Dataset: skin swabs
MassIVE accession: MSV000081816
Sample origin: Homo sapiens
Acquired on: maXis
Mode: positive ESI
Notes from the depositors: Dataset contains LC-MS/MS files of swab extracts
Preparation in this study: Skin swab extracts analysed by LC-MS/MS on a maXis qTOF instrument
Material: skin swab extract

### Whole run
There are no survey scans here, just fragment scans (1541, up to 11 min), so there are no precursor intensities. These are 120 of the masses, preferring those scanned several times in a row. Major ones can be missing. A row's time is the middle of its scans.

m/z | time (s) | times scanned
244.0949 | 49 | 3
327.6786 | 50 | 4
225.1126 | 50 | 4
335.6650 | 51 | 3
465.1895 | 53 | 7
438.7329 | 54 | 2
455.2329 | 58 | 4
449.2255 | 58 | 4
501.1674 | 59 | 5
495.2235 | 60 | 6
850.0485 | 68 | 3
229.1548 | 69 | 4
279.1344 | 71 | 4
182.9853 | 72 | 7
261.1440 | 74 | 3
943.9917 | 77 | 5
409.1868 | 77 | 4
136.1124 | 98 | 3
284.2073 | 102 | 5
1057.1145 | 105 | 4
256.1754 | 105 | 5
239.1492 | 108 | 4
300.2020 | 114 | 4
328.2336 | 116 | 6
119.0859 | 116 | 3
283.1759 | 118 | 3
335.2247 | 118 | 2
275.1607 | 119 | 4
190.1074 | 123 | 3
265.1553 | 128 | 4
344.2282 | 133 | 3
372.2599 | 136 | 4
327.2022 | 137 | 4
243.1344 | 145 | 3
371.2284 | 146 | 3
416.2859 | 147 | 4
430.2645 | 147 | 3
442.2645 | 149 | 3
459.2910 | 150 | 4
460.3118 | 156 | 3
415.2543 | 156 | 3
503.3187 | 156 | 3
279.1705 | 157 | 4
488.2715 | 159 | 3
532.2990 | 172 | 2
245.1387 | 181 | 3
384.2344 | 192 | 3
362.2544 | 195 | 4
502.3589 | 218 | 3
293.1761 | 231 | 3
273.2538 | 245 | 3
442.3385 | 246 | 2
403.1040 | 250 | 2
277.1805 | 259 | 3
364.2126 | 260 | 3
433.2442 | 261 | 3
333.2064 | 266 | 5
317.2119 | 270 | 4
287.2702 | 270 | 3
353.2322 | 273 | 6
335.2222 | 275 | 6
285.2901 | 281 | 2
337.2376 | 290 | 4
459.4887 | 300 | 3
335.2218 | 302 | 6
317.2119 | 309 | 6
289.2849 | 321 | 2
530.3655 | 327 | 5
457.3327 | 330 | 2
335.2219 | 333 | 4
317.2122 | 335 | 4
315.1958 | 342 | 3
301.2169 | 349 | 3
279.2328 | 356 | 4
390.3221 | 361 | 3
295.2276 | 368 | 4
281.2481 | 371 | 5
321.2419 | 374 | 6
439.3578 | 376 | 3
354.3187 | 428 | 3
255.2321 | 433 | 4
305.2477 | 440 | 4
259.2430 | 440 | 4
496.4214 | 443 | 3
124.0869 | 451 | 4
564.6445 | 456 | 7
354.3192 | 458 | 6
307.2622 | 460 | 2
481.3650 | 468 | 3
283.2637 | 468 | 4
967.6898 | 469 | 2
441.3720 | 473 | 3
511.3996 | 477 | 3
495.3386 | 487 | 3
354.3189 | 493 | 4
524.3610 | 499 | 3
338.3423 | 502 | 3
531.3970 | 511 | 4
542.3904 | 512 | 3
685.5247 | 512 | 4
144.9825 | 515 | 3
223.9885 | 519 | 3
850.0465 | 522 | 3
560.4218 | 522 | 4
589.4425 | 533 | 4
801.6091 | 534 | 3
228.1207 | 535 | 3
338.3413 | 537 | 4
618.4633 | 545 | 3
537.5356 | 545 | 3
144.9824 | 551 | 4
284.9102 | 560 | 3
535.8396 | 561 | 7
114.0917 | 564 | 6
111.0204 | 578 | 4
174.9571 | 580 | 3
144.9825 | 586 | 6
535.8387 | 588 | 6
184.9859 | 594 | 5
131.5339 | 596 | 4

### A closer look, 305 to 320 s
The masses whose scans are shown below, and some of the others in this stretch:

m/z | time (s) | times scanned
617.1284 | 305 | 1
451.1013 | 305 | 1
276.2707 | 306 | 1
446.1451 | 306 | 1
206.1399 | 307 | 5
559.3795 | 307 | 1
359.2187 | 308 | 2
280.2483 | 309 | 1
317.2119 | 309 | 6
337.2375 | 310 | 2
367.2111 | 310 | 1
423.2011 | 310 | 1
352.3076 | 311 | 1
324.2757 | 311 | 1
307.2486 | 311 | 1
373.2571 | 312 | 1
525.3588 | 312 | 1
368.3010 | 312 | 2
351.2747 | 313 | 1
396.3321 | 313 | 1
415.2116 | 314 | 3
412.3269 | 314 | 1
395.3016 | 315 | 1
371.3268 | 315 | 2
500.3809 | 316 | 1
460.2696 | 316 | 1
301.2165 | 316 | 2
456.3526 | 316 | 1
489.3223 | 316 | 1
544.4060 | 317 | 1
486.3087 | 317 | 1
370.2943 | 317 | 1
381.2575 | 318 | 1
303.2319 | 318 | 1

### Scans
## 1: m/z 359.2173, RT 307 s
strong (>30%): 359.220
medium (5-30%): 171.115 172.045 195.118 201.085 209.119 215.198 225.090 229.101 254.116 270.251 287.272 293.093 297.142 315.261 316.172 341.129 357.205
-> Ion formula probably C20H32NaO4+. A better scan would help confirm this.

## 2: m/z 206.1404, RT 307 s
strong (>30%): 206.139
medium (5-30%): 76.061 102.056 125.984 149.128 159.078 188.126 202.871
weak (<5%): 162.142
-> The ion is C9H20NO4+. A better scan would help confirm this.

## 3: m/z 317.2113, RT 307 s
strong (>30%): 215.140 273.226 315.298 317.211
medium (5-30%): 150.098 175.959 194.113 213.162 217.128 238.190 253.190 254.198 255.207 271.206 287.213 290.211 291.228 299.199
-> Ion formula probably C20H29O3+. Much of the strong signal is not assigned to this ion.

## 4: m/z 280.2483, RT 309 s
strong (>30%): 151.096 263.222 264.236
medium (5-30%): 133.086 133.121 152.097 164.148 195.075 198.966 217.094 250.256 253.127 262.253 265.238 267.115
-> Precursor loses NH3 to 263.222. Fragments with one fitting formula: 133.121 C7H17O2+.

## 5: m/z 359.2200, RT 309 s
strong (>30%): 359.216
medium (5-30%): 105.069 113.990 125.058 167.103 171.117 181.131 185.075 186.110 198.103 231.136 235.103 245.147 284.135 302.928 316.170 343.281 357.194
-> Ion formula probably C20H32NaO4+. A better scan would help confirm this.

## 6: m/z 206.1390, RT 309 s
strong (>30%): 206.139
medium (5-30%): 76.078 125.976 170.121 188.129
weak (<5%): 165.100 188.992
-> The ion is C9H20NO4+. A better scan would help confirm this.

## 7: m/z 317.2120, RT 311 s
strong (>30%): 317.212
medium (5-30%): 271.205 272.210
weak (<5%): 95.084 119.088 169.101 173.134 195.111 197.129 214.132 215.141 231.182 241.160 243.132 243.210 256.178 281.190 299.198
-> The ion is C20H29O3+. Confidence 0.90.
Peaks:
- m/z 169.101 C13H13+ loss of C7H16O3
- m/z 173.134 C13H17+ loss of C7H12O3
- m/z 215.141 C15H19O+ loss of C5H10O2
- m/z 241.160 C17H21O+ loss of C3H8O2
- m/z 243.210 C18H27+ loss of C2H2O3
- m/z 271.205 C19H27O+ loss of CH2O2
- m/z 281.190 C20H25O+ loss of 2 H2O
- m/z 299.198 C20H27O2+ loss of H2O
- m/z 317.212 C20H29O3+ precursor

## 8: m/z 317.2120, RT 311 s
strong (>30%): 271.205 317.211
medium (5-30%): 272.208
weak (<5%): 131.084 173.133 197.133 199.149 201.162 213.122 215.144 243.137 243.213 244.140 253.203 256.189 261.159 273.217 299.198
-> Ion C20H29O3+, likely [M+H]+ of C20H28O3; structure open. Confidence 0.81.
Peaks:
- m/z 131.084 C10H11+ loss of C10H18O3
- m/z 173.133 C13H17+ loss of C7H12O3
- m/z 197.133 C15H17+ loss of C5H12O3
- m/z 199.149 C15H19+ loss of C5H10O3
- m/z 201.162 C15H21+ loss of C5H8O3
- m/z 215.144 C15H19O+ loss of C5H10O2
- m/z 243.137 C16H19O2+ loss of C4H10O
- m/z 243.213 C18H27+ loss of C2H2O3
- m/z 271.205 C19H27O+ loss of CH2O2
- m/z 299.198 C20H27O2+ loss of H2O
- m/z 317.211 C20H29O3+ precursor

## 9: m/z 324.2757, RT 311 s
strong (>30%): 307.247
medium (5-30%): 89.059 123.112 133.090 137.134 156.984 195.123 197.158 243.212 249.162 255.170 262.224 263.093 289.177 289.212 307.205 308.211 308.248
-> [M+NH4]+ of C16H34O5, probably CCCCCCCCOCCOCCOCCOCCO. Confidence 0.72.
Peaks:
- m/z 89.059 C4H9O2+ (*CCOCCO)
- m/z 137.134 C10H17+
- m/z 195.123 C8H19O5+ (*OCCOCCOCCOCCO)
- m/z 307.247 C16H35O5+ loss of NH3
Ranked candidates for C16H34O5 [M+NH4]+:
- CCCCCCCCOCCOCCOCCOCCO, p=72%
- something else, p=28%

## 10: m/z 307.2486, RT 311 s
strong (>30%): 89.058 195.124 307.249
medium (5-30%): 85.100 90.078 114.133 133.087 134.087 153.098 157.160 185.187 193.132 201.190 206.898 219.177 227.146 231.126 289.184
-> Elutes with scan 9, and together they fit one molecule, C16H34O5, as [M+NH4]+ there and [M+H]+ here. So this ion is probably C16H35O5+.

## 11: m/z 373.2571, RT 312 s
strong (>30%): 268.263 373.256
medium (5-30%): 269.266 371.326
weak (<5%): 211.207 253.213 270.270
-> The ion is C18H38NaO6+. Another ion of the same compound would help confirm this.

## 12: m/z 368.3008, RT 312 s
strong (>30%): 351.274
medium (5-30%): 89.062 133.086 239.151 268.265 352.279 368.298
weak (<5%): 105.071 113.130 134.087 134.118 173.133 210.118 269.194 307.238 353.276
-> The ion is C18H42NO6+. Confidence 1.00. Likely class: Organooxygen compounds.
Peaks:
- m/z 89.062 C4H9O2+
- m/z 133.086 C6H13O3+
- m/z 239.151 C10H23O6+ loss of C8H19N
- m/z 268.265 C17H34NO+
- m/z 351.274 C18H39O6+ loss of NH3
- m/z 368.298 C18H42NO6+ precursor

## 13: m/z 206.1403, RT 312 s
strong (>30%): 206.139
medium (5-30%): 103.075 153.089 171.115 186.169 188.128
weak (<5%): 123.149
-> Ion formula probably C9H20NO4+. A better scan would help confirm this.

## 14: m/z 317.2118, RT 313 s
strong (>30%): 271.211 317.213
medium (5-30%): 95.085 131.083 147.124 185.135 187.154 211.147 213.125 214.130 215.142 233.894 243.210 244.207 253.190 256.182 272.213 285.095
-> Ion formula probably C20H29O3+.

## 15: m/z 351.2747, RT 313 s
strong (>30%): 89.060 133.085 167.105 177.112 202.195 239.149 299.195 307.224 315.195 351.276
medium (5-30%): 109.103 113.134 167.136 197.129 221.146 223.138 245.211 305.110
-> The ion is C18H39O6+. Another ion of the same compound would help confirm this.

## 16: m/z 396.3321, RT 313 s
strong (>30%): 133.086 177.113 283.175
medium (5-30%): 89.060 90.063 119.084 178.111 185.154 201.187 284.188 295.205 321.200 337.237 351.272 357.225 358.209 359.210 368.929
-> Precursor loses C2H7N to 351.272. Fragments with one fitting formula: 89.060 C4H9O2+.

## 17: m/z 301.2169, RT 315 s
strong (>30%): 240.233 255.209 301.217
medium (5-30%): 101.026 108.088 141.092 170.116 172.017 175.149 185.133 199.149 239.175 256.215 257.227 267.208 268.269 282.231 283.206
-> Ion C20H29O2+, likely [M+H]+ of C20H28O2; structure open.

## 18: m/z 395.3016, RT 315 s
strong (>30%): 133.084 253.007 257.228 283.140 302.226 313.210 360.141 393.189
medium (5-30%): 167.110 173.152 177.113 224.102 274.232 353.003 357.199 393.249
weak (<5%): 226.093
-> The ion is C20H43O7+. Another ion of the same compound would help confirm this. Much of the strong signal is not assigned to this ion.

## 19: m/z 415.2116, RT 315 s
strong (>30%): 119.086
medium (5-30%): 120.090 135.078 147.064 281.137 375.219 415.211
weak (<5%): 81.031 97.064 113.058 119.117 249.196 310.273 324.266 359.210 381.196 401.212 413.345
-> Ion C24H31O6+, likely [M+H]+ of C24H30O6; structure open. Confidence 0.83.
Peaks:
- m/z 119.086 C9H11+
- m/z 147.064 C6H11O4+
- m/z 281.137 C15H21O5+ loss of C9H10O
- m/z 415.211 C24H31O6+ precursor

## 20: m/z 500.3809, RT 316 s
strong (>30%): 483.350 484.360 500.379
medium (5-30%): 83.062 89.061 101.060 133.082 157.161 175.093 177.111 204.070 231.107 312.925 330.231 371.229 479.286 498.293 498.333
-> Ion formula probably C24H54NO9+. The call may need more than this one scan. Confidence 0.69.
Peaks:
- m/z 89.061 C4H9O2+
- m/z 101.060 C5H9O2+
- m/z 177.111 C8H17O4+
- m/z 371.229 C16H35O9+ loss of C8H19N
- m/z 483.350 C24H51O9+ loss of NH3
- m/z 500.379 C24H54NO9+ precursor

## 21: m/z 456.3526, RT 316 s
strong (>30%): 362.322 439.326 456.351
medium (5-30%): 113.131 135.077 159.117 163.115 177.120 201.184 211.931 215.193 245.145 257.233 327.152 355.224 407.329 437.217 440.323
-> The ion is C22H50NO8+. A better scan would help confirm this.

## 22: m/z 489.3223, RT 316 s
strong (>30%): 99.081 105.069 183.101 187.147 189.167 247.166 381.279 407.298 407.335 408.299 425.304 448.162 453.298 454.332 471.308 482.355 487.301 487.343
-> Ion formula probably C29H45O6+. Much of the strong signal is not assigned to this ion.

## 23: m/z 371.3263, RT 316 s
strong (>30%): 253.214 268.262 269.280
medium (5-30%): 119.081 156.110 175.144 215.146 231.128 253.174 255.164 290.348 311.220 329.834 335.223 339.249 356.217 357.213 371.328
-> The ion is C21H43N2O3+. A better scan would help confirm this.

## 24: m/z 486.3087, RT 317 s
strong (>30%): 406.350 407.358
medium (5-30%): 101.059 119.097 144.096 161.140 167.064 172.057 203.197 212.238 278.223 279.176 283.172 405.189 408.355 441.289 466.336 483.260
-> Precursor loses CH3NO to 441.289. Fragments with one fitting formula: 161.140 C6H17N4O+.

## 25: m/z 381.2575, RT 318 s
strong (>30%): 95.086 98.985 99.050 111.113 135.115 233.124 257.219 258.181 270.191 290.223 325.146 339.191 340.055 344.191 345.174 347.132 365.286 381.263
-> Ion formula probably C20H38NaO5+. Another ion of the same compound would help confirm this. Much of the strong signal is not assigned to this ion.

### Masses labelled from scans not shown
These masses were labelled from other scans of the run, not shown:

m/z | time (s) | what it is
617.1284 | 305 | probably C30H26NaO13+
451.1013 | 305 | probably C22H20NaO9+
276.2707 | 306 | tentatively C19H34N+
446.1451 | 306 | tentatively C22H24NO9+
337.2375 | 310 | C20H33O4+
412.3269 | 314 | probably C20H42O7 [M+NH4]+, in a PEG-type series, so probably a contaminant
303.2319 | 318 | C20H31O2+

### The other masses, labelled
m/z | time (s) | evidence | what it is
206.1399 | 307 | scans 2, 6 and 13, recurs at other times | probably C9H20NO4+ (perhaps background, or a peak's tail)
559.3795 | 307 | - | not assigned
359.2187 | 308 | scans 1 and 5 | tentatively C20H32NaO4+
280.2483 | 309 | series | likely a PEG-type polymer or detergent, in a series 44.026 Da apart in neutral mass
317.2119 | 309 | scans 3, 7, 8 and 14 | probably C20H28O3 [M+H]+
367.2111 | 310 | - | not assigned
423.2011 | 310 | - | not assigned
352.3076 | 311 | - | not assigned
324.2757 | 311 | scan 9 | likely CCCCCCCCOCCOCCOCCOCCO, C16H34O5 [M+NH4]+, usually a lab contaminant
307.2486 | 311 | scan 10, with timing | probably [M+H]+ of the molecule that gives 324.2757 (likely CCCCCCCCOCCOCCOCCOCCO), usually a lab contaminant
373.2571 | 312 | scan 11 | probably C18H38NaO6+
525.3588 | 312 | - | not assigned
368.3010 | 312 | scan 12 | C18H42NO6+, in a PEG-type series, so probably a contaminant
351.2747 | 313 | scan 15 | probably C18H39O6+
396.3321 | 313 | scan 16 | not assigned
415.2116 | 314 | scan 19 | probably C24H30O6 [M+H]+
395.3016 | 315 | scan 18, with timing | probably [M+H]+ of the molecule that gives 412.3269 (C20H42O7), in a PEG-type series, so probably a contaminant
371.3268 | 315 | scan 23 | probably C21H43N2O3+
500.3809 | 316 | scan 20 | tentatively C24H54NO9+, in a PEG-type series, so probably a contaminant
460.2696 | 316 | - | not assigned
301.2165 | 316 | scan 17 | probably C20H28O2 [M+H]+
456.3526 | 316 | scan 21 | probably C22H50NO8+, in a PEG-type series, so probably a contaminant
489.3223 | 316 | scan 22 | tentatively C29H45O6+ (the spectrum may be mixed)
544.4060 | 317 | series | likely a PEG-type polymer or detergent, in a series 44.026 Da apart in neutral mass
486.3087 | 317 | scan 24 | not assigned
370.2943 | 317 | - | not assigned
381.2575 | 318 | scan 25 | tentatively C20H38NaO5+ (the spectrum may be mixed)

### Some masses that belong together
- At 311 s, 2 masses probably come from one molecule, likely CCCCCCCCOCCOCCOCCOCCO (C16H34O5), usually a lab contaminant: 324.2757 [M+NH4]+ and 307.2486 [M+H]+.
- At 314 s, 2 masses probably come from one molecule, C20H42O7, in a PEG-type series, so probably a contaminant: 412.3269 [M+NH4]+ and 395.3016 [M+H]+.